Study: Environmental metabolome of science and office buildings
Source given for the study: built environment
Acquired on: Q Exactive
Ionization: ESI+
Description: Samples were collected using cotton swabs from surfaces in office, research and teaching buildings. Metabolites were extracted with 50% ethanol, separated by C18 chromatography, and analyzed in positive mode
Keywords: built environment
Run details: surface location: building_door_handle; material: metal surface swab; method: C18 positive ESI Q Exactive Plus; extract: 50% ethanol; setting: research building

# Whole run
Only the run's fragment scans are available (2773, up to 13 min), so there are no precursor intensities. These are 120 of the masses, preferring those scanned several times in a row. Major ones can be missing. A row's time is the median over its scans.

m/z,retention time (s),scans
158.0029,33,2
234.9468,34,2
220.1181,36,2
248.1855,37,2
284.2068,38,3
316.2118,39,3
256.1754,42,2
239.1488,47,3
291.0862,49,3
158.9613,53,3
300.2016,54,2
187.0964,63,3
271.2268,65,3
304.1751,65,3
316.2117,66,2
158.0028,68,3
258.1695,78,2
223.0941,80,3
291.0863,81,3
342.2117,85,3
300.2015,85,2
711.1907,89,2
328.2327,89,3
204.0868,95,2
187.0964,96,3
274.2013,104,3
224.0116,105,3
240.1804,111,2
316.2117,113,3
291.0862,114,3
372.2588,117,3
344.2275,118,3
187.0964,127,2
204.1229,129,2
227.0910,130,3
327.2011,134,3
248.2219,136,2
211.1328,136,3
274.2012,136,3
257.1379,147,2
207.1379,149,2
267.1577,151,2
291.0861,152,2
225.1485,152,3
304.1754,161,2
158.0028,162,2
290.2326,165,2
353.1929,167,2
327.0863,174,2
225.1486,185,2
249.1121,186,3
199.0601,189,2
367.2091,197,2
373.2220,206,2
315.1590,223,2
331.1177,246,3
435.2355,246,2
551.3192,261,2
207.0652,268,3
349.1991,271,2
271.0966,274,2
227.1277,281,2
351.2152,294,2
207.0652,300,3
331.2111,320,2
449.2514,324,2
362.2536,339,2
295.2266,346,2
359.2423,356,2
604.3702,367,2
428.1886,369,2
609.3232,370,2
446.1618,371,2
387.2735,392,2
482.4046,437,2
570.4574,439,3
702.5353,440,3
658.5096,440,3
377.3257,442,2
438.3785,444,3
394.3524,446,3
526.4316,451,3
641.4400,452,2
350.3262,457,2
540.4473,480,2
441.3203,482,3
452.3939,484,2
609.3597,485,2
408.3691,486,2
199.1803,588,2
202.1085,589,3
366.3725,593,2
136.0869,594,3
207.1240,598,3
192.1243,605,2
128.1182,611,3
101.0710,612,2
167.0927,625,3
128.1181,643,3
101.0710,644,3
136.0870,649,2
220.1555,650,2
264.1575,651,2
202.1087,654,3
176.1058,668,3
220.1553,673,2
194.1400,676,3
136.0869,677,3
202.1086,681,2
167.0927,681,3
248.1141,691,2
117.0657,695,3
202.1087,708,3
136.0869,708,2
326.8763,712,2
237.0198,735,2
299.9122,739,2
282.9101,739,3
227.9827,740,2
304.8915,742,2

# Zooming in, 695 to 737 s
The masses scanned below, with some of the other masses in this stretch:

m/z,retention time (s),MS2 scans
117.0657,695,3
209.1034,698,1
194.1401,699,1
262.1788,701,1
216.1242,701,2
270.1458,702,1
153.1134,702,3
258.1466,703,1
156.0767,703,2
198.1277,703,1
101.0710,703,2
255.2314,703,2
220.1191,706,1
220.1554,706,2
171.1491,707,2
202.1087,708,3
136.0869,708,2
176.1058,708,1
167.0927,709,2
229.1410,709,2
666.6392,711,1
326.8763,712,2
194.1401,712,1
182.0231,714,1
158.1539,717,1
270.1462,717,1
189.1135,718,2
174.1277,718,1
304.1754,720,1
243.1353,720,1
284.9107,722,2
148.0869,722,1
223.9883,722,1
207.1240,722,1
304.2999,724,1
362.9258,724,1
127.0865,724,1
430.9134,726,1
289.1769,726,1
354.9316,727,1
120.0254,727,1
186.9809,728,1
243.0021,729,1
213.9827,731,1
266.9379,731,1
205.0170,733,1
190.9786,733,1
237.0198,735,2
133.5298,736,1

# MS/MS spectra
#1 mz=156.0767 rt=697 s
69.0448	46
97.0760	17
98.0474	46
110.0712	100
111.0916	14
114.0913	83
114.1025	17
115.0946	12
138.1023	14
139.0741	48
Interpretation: Losses from the precursor: CH2O2 to 110.0712. [M+H]+ of C6H9N3O2; best candidate, uncertain: histidine, NC(Cc1c[nH]cn1)C(=O)O. Confidence 0.56.
Structure candidates for C6H9N3O2 [M+H]+, most likely first:
- histidine, NC(Cc1c[nH]cn1)C(=O)O 0.56
- something else 0.44

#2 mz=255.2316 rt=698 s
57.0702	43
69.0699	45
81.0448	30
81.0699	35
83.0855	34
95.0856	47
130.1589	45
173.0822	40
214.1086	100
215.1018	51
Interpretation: C16H31O2+; most likely C16H30O2 as [M+H]+. No structure assigned.

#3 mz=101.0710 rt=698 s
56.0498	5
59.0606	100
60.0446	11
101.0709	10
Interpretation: Losses from the precursor: C2H2O to 59.0606. C4H9N2O+; most likely C4H8N2O as [M+H]+. No structure assigned. Confidence 0.80.

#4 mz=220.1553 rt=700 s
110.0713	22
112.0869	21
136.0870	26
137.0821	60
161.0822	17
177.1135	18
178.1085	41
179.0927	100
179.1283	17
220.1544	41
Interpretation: Losses from the precursor: C3H6 to 178.1085, C3H9N to 161.0822. Tentative composition C11H18N5+. Confidence 0.52.

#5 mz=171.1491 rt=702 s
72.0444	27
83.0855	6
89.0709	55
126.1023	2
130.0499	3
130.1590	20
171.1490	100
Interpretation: C9H19N2O+; most likely C9H18N2O as [M+H]+. No structure assigned. Confidence 0.89.
Structure candidates for C9H18N2O [M+H]+, most likely first:
- 3-Cyclohexyl-1,1-dimethylurea, CN(C)C(=O)NC1CCCCC1 0.25
- something else 0.75

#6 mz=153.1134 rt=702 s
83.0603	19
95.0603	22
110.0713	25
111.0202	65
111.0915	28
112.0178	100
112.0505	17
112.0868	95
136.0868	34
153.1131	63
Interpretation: Losses from the precursor: NH3 to 136.0868. The ion is C7H13N4+. Confidence 0.97.

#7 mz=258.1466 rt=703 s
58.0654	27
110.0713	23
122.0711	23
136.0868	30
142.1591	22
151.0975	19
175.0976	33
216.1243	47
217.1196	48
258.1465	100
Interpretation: Tentative composition C12H16N7+. Another ion of the same compound would help confirm this. Confidence 0.71.

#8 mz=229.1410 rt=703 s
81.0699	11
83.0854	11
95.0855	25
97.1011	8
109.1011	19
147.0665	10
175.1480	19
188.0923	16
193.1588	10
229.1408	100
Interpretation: No confident formula. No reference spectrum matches.

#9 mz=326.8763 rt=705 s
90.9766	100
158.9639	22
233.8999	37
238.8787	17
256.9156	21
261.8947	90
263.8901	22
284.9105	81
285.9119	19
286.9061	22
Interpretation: Likely inorganic or metal-containing ion. Confidence 0.80.

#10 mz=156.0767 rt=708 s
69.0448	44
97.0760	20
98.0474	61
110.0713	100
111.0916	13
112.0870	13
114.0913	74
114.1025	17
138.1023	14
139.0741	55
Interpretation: Losses from the precursor: CO2 to 112.0870, CH2O2 to 110.0713. [M+H]+ of C6H9N3O2; best candidate, uncertain: histidine, NC(Cc1c[nH]cn1)C(=O)O. Confidence 0.56.
Structure candidates for C6H9N3O2 [M+H]+, most likely first:
- histidine, NC(Cc1c[nH]cn1)C(=O)O 0.56
- something else 0.44

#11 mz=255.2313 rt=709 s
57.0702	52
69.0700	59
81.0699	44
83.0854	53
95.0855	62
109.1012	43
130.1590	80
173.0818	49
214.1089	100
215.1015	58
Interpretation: C16H31O2+; most likely C16H30O2 as [M+H]+. No structure assigned. Confidence 0.74.

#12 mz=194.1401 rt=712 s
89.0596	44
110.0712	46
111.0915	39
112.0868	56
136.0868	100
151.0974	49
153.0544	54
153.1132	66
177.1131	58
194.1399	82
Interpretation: Losses from the precursor: NH3 to 177.1131. Tentative composition C9H16N5+. Confidence 0.88.

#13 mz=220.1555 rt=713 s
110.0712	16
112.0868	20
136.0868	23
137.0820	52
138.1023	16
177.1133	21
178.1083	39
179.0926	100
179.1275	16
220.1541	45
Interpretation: Losses from the precursor: C3H6 to 178.1083. Tentative composition C11H18N5+. Confidence 0.52.

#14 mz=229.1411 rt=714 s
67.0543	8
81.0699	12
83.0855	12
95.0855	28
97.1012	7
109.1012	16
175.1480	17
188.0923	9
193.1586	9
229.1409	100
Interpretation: No confident formula. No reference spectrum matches.

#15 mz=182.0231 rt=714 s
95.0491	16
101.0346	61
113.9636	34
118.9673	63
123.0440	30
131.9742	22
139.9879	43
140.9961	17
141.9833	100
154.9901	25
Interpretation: Small ions: 101.0346 C3H5N2O2+. No confident formula. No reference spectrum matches.

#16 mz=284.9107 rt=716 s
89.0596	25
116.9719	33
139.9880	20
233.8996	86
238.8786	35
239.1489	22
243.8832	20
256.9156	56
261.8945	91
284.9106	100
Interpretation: Likely inorganic or metal-containing ion. Confidence 0.80.

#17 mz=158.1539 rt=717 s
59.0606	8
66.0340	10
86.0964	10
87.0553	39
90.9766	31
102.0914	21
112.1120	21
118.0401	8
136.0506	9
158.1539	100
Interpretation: Losses from the precursor: C2H6O to 112.1120, C4H8 to 102.0914. C9H20NO+; most likely C9H19NO as [M+H]+. No structure assigned.

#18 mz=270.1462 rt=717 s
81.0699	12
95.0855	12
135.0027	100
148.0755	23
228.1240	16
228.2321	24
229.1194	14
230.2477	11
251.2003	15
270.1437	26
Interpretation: Small ions: 95.0855 C7H11+, 81.0699 C6H9+. No confident formula. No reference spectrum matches.

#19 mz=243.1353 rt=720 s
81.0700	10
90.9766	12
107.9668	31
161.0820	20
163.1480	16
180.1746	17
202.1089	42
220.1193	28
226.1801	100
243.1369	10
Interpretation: The ion is C12H15N6+. Another ion of the same compound would help confirm this. Much of the strong signal is not assigned to this ion.

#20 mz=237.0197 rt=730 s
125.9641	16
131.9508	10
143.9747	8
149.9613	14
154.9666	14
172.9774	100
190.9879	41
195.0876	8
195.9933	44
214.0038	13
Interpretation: Likely inorganic or metal-containing ion. Confidence 0.80.

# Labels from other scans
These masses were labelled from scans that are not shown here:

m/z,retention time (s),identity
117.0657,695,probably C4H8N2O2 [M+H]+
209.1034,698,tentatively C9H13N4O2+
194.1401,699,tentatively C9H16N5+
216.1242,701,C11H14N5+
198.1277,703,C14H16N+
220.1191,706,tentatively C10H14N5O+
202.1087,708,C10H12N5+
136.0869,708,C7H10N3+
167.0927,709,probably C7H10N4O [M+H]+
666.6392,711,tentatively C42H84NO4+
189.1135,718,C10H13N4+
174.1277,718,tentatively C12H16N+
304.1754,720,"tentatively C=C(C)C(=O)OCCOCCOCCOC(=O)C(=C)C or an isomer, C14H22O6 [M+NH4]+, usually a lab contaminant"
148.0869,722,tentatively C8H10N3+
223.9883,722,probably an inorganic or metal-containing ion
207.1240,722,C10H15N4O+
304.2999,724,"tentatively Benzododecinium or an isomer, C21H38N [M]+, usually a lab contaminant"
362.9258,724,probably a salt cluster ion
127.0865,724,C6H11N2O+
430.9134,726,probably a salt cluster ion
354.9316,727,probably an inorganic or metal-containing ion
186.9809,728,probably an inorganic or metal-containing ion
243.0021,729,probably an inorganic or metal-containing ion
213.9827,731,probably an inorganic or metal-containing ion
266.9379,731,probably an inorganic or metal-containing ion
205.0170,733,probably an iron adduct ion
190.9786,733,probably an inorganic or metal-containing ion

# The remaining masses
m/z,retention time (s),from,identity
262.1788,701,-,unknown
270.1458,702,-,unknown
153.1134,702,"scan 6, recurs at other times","C7H13N4+ (perhaps background, or a peak's tail)"
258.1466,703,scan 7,tentatively C12H16N7+
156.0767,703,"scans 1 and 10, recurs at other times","tentatively histidine, C6H9N3O2 [M+H]+ (perhaps background, or a peak's tail)"
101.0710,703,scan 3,probably C4H8N2O [M+H]+
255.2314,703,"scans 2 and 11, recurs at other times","probably C16H30O2 [M+H]+ (perhaps background, or a peak's tail)"
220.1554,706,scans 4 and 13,tentatively C11H18N5+
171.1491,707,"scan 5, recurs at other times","probably C9H18N2O [M+H]+ (perhaps background, or a peak's tail)"
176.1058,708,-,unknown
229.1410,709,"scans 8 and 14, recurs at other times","unknown (perhaps background, or a peak's tail)"
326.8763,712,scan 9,probably an inorganic or metal-containing ion
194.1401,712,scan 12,tentatively C9H16N5+
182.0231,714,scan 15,unknown
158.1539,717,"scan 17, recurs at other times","probably C9H19NO [M+H]+ (perhaps background, or a peak's tail)"
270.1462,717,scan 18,unknown
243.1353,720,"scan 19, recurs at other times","probably C12H15N6+ (the spectrum may be mixed) (perhaps background, or a peak's tail)"
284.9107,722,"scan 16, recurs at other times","probably an inorganic or metal-containing ion (perhaps background, or a peak's tail)"
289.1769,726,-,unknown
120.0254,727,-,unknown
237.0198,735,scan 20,probably an inorganic or metal-containing ion
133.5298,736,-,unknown